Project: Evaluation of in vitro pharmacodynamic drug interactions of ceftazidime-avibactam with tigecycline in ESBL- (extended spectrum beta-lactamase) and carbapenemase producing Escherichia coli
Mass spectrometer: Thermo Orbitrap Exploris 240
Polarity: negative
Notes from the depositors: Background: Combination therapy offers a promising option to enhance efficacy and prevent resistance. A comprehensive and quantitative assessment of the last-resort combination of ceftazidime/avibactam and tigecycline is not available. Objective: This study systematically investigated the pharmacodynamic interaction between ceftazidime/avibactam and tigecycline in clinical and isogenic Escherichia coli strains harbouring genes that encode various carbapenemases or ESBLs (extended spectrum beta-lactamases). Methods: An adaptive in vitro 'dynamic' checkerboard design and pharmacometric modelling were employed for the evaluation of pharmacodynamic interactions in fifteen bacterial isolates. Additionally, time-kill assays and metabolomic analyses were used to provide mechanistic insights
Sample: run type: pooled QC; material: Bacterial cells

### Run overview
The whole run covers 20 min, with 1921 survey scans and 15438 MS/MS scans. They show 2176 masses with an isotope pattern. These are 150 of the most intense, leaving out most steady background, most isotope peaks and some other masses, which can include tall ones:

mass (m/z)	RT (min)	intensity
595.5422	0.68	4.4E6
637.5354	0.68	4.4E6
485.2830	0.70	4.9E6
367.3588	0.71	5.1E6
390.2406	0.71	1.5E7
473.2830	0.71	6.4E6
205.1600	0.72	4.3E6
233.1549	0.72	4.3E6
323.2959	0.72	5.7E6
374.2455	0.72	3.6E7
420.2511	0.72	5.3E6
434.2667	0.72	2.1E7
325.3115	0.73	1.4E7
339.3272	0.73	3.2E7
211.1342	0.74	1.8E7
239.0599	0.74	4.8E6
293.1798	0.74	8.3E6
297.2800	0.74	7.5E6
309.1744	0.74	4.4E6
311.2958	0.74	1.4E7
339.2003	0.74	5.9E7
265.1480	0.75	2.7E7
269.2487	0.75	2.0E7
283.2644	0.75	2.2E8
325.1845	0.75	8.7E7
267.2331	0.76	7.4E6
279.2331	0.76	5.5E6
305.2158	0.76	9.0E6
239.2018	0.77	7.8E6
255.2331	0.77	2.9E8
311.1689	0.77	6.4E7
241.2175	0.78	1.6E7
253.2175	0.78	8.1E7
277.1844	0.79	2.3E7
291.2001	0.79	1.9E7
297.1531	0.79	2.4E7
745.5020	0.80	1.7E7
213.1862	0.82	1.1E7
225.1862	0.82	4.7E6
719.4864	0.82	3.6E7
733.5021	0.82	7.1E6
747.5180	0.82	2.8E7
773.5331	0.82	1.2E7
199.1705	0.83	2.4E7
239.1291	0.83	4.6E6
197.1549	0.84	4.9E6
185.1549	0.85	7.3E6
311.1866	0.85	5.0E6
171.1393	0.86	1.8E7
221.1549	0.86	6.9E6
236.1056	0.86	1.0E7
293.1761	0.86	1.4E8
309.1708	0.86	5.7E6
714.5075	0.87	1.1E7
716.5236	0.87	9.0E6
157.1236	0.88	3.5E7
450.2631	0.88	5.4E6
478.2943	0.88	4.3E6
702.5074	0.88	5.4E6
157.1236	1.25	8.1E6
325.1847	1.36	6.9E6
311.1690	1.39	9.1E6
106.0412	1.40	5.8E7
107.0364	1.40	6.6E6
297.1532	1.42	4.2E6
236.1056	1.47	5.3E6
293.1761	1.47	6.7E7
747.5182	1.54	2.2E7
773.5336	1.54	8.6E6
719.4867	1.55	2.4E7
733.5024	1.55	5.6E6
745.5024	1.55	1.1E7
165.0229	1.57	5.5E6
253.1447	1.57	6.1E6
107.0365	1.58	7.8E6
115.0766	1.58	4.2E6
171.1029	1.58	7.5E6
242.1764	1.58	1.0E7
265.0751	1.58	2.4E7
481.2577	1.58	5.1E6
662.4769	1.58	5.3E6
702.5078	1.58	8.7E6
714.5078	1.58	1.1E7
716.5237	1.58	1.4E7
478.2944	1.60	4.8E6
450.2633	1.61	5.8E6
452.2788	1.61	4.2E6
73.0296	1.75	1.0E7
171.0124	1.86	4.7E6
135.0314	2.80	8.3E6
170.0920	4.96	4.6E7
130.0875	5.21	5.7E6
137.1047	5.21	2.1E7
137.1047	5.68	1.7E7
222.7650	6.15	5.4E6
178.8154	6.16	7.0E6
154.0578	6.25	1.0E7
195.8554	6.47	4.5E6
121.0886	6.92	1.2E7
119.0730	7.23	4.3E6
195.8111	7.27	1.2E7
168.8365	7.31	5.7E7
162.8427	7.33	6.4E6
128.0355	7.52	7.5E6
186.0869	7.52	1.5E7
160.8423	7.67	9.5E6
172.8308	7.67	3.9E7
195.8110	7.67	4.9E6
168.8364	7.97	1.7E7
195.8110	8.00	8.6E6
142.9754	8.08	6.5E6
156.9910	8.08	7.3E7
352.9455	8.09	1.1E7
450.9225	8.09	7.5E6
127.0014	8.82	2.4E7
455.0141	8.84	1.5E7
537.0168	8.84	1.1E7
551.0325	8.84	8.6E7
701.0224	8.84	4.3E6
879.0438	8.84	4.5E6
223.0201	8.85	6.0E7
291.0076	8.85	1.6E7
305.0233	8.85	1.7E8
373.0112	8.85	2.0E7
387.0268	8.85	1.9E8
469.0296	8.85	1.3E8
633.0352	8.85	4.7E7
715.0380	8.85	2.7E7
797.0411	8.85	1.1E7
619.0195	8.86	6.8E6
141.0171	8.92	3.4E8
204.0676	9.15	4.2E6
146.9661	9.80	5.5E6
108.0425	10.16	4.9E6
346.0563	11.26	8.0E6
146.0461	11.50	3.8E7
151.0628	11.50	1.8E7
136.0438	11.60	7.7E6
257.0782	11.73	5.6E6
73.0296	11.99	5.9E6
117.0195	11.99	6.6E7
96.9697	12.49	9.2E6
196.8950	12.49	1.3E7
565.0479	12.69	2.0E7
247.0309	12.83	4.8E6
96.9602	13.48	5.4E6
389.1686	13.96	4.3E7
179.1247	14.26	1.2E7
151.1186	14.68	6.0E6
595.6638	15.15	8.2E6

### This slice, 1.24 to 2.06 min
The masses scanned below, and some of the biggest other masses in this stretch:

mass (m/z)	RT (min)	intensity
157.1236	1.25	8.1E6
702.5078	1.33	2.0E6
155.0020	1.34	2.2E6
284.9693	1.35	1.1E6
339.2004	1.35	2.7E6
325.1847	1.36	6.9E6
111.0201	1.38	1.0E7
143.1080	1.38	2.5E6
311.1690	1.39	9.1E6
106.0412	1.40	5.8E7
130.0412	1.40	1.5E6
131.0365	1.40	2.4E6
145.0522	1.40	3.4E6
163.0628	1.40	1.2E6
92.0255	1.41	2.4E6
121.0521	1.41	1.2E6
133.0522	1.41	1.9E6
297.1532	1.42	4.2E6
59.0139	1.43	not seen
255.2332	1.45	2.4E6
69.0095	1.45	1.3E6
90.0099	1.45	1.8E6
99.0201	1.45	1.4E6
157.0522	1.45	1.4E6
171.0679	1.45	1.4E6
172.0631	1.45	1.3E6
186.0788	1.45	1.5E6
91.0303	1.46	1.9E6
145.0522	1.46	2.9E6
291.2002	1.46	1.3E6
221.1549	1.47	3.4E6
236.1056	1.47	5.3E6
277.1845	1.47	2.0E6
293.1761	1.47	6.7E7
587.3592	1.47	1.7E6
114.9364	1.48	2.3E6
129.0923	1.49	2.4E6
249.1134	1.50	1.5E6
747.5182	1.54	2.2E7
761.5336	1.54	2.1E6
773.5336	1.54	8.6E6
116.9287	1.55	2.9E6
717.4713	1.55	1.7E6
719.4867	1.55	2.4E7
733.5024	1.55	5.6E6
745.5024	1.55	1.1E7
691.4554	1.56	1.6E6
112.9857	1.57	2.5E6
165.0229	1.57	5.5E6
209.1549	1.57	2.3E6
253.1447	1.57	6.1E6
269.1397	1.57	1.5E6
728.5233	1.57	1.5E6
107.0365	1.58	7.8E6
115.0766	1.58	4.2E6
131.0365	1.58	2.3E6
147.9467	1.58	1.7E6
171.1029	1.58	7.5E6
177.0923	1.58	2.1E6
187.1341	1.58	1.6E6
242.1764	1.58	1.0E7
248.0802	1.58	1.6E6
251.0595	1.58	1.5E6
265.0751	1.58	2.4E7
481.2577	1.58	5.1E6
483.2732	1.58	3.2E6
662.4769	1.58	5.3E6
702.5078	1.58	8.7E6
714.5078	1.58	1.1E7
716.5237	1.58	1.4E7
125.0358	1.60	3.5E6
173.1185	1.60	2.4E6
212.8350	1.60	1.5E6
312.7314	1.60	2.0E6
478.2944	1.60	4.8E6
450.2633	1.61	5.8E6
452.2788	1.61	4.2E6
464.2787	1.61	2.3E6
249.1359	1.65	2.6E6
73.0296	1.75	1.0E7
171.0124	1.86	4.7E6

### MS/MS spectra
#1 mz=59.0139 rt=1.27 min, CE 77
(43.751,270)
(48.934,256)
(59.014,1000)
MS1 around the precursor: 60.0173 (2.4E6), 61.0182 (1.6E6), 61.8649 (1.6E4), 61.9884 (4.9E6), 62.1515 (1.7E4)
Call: Composition C2H3O2-; not identified further. This scan alone may not settle the call.

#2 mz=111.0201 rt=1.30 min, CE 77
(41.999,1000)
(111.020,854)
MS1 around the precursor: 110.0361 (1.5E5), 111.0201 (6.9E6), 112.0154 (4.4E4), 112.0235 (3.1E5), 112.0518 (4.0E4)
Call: Composition C4H3N2O2-; not identified further. This scan alone may not settle the call. (p = 0.98).
Peak assignments:
  111.020: C4H3N2O2- precursor
  41.999: CNO-

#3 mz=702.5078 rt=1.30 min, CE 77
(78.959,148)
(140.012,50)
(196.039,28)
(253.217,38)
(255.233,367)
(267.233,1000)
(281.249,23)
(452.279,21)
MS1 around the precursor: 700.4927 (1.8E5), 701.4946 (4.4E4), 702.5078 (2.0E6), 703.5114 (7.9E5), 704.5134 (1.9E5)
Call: Level 3: PE 16:0_17:1 | C38H74NO8P | [M-H]-. Double-bond positions are not determined.
Peak assignments:
  267.233: C17H31O2-
  255.233: C16H31O2-
  140.012: C2H7NO4P-
  78.959: O3P-

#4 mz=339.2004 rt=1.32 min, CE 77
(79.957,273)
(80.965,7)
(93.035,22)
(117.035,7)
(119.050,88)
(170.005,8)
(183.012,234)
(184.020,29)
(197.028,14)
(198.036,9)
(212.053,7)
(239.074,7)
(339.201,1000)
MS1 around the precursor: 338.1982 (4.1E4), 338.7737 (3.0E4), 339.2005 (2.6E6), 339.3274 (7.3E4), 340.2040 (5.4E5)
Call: Likely calcium adduct ion: CaC13H35N2O3S-. (p = 0.50)

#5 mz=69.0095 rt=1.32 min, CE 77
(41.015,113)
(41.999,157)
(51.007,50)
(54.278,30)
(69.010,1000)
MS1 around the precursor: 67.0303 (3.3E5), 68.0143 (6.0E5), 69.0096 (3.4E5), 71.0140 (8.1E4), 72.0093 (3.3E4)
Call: C2HN2O-; most likely C2H2N2O as [M-H]-. No structure assigned. (p = 0.98).
Peak assignments:
  69.010: C2HN2O- precursor
  41.999: CNO-

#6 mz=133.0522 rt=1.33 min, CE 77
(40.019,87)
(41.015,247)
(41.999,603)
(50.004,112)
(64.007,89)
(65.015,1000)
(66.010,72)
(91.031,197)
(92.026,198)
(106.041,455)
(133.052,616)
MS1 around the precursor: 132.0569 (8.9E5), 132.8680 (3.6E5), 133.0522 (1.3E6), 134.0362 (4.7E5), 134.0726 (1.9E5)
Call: Composition C6H5N4-; not identified further. (p = 1.00).
Peak assignments:
  133.052: C6H5N4- precursor
  106.041: C5H4N3-
  92.026: C4H2N3-
  91.031: C5H3N2-
  65.015: C3HN2-
  50.004: C3N-
  40.019: C2H2N-

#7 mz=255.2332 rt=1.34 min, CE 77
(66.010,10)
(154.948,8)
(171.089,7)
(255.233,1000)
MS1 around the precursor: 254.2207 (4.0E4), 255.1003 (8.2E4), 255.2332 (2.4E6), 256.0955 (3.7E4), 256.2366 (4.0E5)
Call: Ion formula probably C16H31O2-. Possibly formed in the source.

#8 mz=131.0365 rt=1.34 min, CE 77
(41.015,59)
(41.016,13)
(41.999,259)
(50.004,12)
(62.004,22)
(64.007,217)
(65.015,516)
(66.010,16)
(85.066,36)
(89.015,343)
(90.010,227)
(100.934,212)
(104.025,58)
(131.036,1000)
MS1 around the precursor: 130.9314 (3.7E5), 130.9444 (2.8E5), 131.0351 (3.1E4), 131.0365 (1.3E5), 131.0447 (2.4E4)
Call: Composition C6H3N4-; not identified further. (p = 1.00).
Peak assignments:
  131.036: C6H3N4- precursor
  90.010: C4N3-
  65.015: C3HN2-
  64.007: C3N2-•
  62.004: C4N-

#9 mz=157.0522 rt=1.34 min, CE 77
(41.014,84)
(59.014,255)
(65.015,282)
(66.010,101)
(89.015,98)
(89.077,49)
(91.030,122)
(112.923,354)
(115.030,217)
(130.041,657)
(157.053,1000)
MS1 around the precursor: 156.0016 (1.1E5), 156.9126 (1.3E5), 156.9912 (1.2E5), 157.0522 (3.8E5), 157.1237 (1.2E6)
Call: C8H5N4-; most likely C8H6N4 as [M-H]-. No structure assigned. (p = 0.95).
Peak assignments:
  157.053: C8H5N4- precursor
  130.041: C7H4N3-
  91.030: C5H3N2-
  65.015: C3HN2-
Chance of each structure for C8H6N4 [M-H]-:
  0.34 [3-(cyanoamino)phenyl]cyanamide, N#CNc1cccc(NC#N)c1
  0.11 1H-benzimidazol-2-ylcyanamide, N#CNc1nc2ccccc2[nH]1
  0.04 2-amino-3H-benzimidazole-5-carbonitrile, N#Cc1ccc2nc(N)[nH]c2c1
  0.04 [2-(cyanoamino)phenyl]cyanamide, N#CNc1ccccc1NC#N
  0.47 none of these

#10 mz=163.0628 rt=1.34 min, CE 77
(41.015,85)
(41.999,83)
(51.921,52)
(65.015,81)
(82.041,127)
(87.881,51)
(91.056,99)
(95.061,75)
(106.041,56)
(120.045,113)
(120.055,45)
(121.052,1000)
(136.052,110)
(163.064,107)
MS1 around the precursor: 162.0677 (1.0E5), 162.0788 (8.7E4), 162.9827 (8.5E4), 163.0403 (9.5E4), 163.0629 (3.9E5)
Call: C7H7N4O-; most likely C7H8N4O as [M-H]-. No structure assigned. (p = 0.97).
Peak assignments:
  163.064: C7H7N4O- precursor
  136.052: C6H6N3O-
  121.052: C5H5N4-
  106.041: C5H4N3-
  95.061: C5H7N2-
  82.041: C3H4N3-
  65.015: C3HN2-
  41.999: CNO-
Chance of each structure for C7H8N4O [M-H]-:
  0.14 2,5-dimethyl-1H-[1,2,4]triazolo[1,5-a]pyrimidin-7-one, Cc1cc(=O)n2[nH]c(C)nc2n1
  0.03 2-amino-5-methyl-6H-pyrazolo[1,5-a]pyrimidin-7-one, CC1=Nc2cc(N)nn2C(=O)C1
  0.83 none of these

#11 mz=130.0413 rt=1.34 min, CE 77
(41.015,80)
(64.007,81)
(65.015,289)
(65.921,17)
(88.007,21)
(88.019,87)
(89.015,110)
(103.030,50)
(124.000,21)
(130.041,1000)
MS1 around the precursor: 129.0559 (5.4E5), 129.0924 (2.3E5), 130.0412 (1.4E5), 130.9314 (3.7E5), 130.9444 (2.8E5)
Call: Composition C7H4N3-; not identified further. (p = 1.00).
Peak assignments:
  130.041: C7H4N3- precursor
  65.015: C3HN2-
  64.007: C3N2-•

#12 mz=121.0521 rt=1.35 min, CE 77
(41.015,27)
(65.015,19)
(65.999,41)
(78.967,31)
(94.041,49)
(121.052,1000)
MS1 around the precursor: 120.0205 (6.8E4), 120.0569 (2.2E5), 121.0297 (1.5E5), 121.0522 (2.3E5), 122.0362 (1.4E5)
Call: C5H5N4-; most likely C5H6N4 as [M-H]-. No structure assigned. (p = 0.91).
Peak assignments:
  121.052: C5H5N4- precursor
  94.041: C4H4N3-
  65.015: C3HN2-

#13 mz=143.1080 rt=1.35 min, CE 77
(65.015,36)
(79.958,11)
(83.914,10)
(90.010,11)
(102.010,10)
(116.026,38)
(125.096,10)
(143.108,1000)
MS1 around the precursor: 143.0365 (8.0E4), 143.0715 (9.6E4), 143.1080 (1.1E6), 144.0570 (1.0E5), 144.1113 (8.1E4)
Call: Ion formula probably C8H15O2-.

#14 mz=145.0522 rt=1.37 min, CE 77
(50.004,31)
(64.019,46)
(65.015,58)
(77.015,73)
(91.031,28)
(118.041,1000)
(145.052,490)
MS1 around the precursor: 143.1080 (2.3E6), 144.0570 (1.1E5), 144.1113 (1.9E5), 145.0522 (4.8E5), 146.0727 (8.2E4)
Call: Composition C7H5N4-; not identified further. This scan alone may not settle the call. (p = 0.98).
Peak assignments:
  145.052: C7H5N4- precursor
  118.041: C6H4N3-
  77.015: C4HN2-
  65.015: C3HN2-
  64.019: C4H2N-

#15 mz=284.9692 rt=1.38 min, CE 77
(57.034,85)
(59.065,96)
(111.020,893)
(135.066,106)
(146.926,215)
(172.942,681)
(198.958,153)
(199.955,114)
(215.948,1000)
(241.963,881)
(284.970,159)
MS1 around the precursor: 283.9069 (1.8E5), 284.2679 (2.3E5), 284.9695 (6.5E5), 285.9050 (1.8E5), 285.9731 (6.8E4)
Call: Likely inorganic or metal-containing ion. (p = 0.80)

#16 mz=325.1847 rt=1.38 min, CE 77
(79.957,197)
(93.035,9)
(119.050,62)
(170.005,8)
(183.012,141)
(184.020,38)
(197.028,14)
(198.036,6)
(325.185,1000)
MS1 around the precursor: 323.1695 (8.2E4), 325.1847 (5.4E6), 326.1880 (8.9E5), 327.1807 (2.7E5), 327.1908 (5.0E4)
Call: C18H29O3S-; most likely C18H30O3S as [M-H]-. No structure assigned. (p = 0.99). Likely class: Benzene and substituted derivatives.
Peak assignments:
  325.185: C18H29O3S- precursor
  197.028: C9H9O3S-
  184.020: C8H8O3S-•
  183.012: C8H7O3S-
  119.050: C8H7O-
  93.035: C6H5O-
Chance of each structure for C18H30O3S [M-H]-:
  0.14 4-dodecan-3-ylbenzenesulfonic acid, CCCCCCCCCC(CC)c1ccc(S(=O)(=O)O)cc1
  0.05 2-dodecan-3-ylbenzenesulfonic acid, CCCCCCCCCC(CC)c1ccccc1S(=O)(=O)O
  0.05 4-dodecan-2-ylbenzenesulfonic acid, CCCCCCCCCCC(C)c1ccc(S(=O)(=O)O)cc1
  0.76 none of these

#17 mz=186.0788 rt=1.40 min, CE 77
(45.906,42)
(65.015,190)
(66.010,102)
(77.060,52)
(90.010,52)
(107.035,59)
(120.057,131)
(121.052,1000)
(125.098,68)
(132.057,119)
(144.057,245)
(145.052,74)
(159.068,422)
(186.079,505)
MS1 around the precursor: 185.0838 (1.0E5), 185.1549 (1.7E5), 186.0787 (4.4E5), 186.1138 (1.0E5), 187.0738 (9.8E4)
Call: Composition C9H8N5-; not identified further. (p = 1.00).
Peak assignments:
  186.079: C9H8N5- precursor
  159.068: C8H7N4-
  145.052: C7H5N4-
  144.057: C8H6N3-
  132.057: C7H6N3-
  121.052: C5H5N4-
  120.057: C6H6N3-
  90.010: C4N3-
  65.015: C3HN2-

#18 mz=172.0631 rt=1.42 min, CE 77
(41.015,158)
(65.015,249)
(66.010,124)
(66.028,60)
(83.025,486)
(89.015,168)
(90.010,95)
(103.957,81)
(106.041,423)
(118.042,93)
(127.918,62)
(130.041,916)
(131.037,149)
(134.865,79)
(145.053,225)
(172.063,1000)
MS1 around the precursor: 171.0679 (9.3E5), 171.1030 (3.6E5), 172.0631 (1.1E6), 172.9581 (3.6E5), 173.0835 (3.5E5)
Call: C8H6N5-; most likely C8H7N5 as [M-H]-. No structure assigned. (p = 0.97).
Peak assignments:
  172.063: C8H6N5- precursor
  145.053: C7H5N4-
  130.041: C7H4N3-
  118.042: C6H4N3-
  106.041: C5H4N3-
  90.010: C4N3-
  65.015: C3HN2-
Chance of each structure for C8H7N5 [M-H]-:
  0.19 2,6-diamino-4-methylpyridine-3,5-dicarbonitrile, Cc1c(C#N)c(N)nc(N)c1C#N
  0.81 none of these

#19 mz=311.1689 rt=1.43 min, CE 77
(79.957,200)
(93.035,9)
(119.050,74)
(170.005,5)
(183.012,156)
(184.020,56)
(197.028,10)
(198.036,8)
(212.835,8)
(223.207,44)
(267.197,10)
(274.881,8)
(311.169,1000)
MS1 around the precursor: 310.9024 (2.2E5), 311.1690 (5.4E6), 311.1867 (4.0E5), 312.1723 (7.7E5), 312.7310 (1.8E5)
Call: C17H27O3S-; most likely C17H28O3S as [M-H]-. No structure assigned. (p = 0.99). Likely class: Benzene and substituted derivatives.
Peak assignments:
  311.169: C17H27O3S- precursor
  267.197: C16H27O3-
  223.207: C15H27O-
  197.028: C9H9O3S-
  184.020: C8H8O3S-•
  183.012: C8H7O3S-
  119.050: C8H7O-
  93.035: C6H5O-
Chance of each structure for C17H28O3S [M-H]-:
  0.08 4-undecan-3-ylbenzenesulfonic acid, CCCCCCCCC(CC)c1ccc(S(=O)(=O)O)cc1
  0.08 4-undecan-2-ylbenzenesulfonic acid, CCCCCCCCCC(C)c1ccc(S(=O)(=O)O)cc1
  0.84 none of these

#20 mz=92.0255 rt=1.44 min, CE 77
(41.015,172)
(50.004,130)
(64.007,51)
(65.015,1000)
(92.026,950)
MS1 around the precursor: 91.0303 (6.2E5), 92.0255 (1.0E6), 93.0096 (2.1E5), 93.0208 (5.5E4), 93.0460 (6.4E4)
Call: C4H2N3-; most likely C4H3N3 as [M-H]-. No structure assigned. (p = 0.99).
Peak assignments:
  92.026: C4H2N3- precursor
  65.015: C3HN2-
  50.004: C3N-

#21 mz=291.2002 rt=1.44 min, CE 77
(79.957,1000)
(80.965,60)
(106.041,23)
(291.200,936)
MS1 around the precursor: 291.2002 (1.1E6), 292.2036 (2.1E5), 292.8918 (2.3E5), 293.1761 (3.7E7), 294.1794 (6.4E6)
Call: C15H31O3S-; most likely C15H32O3S as [M-H]-. No structure assigned. (p = 0.99). Likely class: Organic sulfonic acids and derivatives.
Peak assignments:
  291.200: C15H31O3S- precursor
  80.965: HO3S-
Chance of each structure for C15H32O3S [M-H]-:
  0.29 pentadecane-1-sulfonic acid, CCCCCCCCCCCCCCCS(=O)(=O)O
  0.71 none of these

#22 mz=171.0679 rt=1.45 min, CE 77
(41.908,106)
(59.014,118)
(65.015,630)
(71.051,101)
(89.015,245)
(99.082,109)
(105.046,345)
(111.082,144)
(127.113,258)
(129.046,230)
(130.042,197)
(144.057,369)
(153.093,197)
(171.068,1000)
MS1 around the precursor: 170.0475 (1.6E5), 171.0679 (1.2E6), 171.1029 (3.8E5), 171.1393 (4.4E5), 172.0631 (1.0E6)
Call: C9H7N4-; most likely C9H8N4 as [M-H]-. No structure assigned. (p = 0.96).
Peak assignments:
  171.068: C9H7N4- precursor
  144.057: C8H6N3-
  130.042: C7H4N3-
  129.046: C8H5N2-
  105.046: C6H5N2-
  65.015: C3HN2-
Chance of each structure for C9H8N4 [M-H]-:
  0.46 2-amino-4,6-dimethylpyridine-3,5-dicarbonitrile, Cc1nc(N)c(C#N)c(C)c1C#N
  0.03 3,3-bis(cyanomethyl)pentanedinitrile, N#CCC(CC#N)(CC#N)CC#N
  0.51 none of these

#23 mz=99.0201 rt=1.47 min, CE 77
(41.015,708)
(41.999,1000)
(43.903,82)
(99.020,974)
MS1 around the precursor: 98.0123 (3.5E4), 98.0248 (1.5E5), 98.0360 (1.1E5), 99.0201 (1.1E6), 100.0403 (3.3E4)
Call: Composition C3H3N2O2-; not identified further. (p = 1.00).
Peak assignments:
  99.020: C3H3N2O2- precursor
  41.999: CNO-
Chance of each structure for C3H4N2O2 [M-H]-:
  0.41 Hydantoin, O=C1CNC(=O)N1
  0.05 6-oxa-1,4-diazabicyclo[3.1.0]hex-2-en-5-ol, OC12NC=CN1O2
  0.54 none of these

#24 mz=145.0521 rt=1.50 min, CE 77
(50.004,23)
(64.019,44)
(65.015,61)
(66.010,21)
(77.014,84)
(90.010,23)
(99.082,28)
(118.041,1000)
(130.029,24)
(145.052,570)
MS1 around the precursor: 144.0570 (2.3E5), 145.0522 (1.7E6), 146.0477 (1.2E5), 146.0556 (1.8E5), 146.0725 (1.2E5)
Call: C7H5N4-; most likely C7H6N4 as [M-H]-. No structure assigned. This scan alone may not settle the call. (p = 0.92).
Peak assignments:
  145.052: C7H5N4- precursor
  118.041: C6H4N3-
  77.014: C4HN2-
  65.015: C3HN2-
  64.019: C4H2N-
Chance of each structure for C7H6N4 [M-H]-:
  0.10 2-[2-(cyanomethyl)-1H-imidazol-5-yl]acetonitrile, N#CCc1cnc(CC#N)[nH]1
  0.90 none of these

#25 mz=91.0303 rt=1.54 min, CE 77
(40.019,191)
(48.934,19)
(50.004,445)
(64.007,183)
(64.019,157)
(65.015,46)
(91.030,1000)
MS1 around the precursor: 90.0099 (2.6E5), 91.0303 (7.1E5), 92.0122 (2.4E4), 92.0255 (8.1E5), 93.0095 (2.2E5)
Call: Composition C5H3N2-; not identified further. (p = 1.00).
Peak assignments:
  91.030: C5H3N2- precursor
  65.015: C3HN2-
  64.019: C4H2N-
  64.007: C3N2-•
  50.004: C3N-

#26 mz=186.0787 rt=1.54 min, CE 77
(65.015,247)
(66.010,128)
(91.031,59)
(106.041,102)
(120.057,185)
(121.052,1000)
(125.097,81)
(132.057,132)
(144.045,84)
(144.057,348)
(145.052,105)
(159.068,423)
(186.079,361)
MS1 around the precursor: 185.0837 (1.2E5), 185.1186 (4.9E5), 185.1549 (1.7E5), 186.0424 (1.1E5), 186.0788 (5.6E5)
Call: Composition C9H8N5-; not identified further. This scan alone may not settle the call. (p = 0.97).
Peak assignments:
  186.079: C9H8N5- precursor
  159.068: C8H7N4-
  145.052: C7H5N4-
  144.057: C8H6N3-
  132.057: C7H6N3-
  121.052: C5H5N4-
  120.057: C6H6N3-
  106.041: C5H4N3-
  91.031: C5H3N2-
  65.015: C3HN2-

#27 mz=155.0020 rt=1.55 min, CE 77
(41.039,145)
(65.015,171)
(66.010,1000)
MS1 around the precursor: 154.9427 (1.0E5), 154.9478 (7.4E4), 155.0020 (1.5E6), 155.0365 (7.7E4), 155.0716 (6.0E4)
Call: Ion formula probably C3H7O5S-. This scan alone may not settle the call.

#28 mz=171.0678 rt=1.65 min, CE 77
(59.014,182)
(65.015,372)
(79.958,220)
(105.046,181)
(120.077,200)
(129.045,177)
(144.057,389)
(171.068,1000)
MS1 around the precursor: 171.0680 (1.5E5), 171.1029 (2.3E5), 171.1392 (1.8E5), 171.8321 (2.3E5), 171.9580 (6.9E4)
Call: C9H7N4-; most likely C9H8N4 as [M-H]-. No structure assigned. (p = 0.89) The spectrum may be mixed.
Peak assignments:
  171.068: C9H7N4- precursor
  144.057: C8H6N3-
  129.045: C8H5N2-
  105.046: C6H5N2-
  65.015: C3HN2-
Chance of each structure for C9H8N4 [M-H]-:
  0.14 2,2-dimethylpropane-1,1,3,3-tetracarbonitrile, CC(C)(C(C#N)C#N)C(C#N)C#N
  0.14 2-ethylpropane-1,1,3,3-tetracarbonitrile, CCC(C(C#N)C#N)C(C#N)C#N
  0.72 none of these

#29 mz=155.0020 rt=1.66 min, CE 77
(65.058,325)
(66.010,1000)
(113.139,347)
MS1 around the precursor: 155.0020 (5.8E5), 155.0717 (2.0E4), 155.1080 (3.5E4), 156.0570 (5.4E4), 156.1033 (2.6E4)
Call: Ion formula probably C3H7O5S-. This scan alone may not settle the call. Some main peaks are unassigned, so the spectrum may be mixed.

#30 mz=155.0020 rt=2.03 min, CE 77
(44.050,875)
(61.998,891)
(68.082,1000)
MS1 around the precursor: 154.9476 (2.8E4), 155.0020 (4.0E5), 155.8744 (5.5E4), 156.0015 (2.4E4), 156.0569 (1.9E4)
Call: Ion formula probably C3H7O5S-. This scan alone may not settle the call. Some main peaks are unassigned, so the spectrum may be mixed.

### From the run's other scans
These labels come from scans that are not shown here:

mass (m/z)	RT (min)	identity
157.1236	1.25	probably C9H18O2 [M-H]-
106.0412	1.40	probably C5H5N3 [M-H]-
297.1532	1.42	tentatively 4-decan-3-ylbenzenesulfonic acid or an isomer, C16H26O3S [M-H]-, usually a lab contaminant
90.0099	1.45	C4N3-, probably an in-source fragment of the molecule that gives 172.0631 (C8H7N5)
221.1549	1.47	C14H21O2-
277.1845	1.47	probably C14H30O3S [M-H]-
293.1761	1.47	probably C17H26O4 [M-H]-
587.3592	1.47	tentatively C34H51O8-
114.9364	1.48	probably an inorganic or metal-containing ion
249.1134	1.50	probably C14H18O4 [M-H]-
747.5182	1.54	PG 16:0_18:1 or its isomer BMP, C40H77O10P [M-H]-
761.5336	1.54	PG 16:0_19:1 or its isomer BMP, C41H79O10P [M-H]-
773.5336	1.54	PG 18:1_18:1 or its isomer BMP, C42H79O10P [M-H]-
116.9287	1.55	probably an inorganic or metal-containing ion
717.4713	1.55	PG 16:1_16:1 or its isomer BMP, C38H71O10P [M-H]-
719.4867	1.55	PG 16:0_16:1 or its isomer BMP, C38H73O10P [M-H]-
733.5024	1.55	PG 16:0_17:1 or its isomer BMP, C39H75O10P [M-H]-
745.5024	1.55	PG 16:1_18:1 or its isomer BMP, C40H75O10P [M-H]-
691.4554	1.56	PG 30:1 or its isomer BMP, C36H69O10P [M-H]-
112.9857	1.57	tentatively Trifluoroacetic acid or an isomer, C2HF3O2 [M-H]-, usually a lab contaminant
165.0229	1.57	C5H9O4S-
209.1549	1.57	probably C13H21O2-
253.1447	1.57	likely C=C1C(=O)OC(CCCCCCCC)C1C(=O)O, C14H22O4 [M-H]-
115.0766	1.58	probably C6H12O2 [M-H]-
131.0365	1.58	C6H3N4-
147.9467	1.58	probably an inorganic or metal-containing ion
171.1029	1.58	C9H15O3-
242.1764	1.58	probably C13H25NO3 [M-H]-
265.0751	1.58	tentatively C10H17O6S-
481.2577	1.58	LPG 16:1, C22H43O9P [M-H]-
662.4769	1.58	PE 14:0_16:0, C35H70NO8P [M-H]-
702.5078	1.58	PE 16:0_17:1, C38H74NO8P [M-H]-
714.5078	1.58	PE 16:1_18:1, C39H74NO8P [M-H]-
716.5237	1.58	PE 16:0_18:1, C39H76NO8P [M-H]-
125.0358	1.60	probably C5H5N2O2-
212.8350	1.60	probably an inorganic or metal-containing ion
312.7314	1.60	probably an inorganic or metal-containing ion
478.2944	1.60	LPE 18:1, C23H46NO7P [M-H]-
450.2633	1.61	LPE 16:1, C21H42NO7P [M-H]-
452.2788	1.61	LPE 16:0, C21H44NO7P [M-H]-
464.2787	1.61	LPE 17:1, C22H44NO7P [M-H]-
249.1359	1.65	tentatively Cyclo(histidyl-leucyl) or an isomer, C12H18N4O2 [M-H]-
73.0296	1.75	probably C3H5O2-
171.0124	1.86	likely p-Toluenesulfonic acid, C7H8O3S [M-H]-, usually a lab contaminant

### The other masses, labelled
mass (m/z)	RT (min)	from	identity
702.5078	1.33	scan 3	PE 16:0_17:1, C38H74NO8P [M-H]-
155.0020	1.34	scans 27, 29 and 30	tentatively C3H7O5S-
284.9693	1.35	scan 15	probably an inorganic or metal-containing ion
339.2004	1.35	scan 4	probably a calcium adduct ion
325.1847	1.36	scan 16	probably C18H30O3S [M-H]-
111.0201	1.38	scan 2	probably C4H3N2O2-
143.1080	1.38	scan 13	tentatively C8H15O2-
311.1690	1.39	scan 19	probably C17H28O3S [M-H]-
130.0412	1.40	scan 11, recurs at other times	C7H4N3- (perhaps background, or a peak's tail)
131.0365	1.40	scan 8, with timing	C6H3N4-, probably an in-source fragment of the molecule that gives 172.0631 (C8H7N5)
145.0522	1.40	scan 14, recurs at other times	probably C7H5N4- (perhaps background, or a peak's tail)
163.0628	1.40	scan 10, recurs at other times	probably C7H8N4O [M-H]- (perhaps background, or a peak's tail)
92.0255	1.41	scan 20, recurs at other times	probably C4H3N3 [M-H]- (perhaps background, or a peak's tail)
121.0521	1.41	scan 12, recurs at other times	probably C5H6N4 [M-H]- (perhaps background, or a peak's tail)
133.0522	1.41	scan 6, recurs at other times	C6H5N4- (perhaps background, or a peak's tail)
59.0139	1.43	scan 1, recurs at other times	probably C2H3O2- (not in the survey scan, so doubtful) (perhaps background, or a peak's tail)
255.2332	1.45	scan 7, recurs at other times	tentatively C16H31O2- (perhaps background, or a peak's tail)
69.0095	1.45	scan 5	probably C2H2N2O [M-H]-
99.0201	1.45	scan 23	C3H3N2O2-
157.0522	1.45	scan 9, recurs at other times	probably C8H6N4 [M-H]- (perhaps background, or a peak's tail)
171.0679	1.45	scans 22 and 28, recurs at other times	probably C9H8N4 [M-H]- (perhaps background, or a peak's tail)
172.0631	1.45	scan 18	probably C8H7N5 [M-H]-
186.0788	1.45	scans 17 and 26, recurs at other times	C9H8N5- (perhaps background, or a peak's tail)
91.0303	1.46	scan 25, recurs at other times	C5H3N2- (perhaps background, or a peak's tail)
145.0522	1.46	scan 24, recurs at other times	probably C7H6N4 [M-H]- (perhaps background, or a peak's tail)
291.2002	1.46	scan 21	probably C15H32O3S [M-H]-
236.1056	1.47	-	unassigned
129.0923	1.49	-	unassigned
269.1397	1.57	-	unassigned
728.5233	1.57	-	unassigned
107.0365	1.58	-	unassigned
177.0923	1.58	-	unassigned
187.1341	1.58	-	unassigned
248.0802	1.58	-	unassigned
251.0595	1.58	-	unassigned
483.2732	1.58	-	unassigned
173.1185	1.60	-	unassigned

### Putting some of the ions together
- At 1.45 min, 3 masses probably come from one molecule, C8H7N5: 172.0631 [M-H]-, 90.0099 fragment and 131.0365 fragment.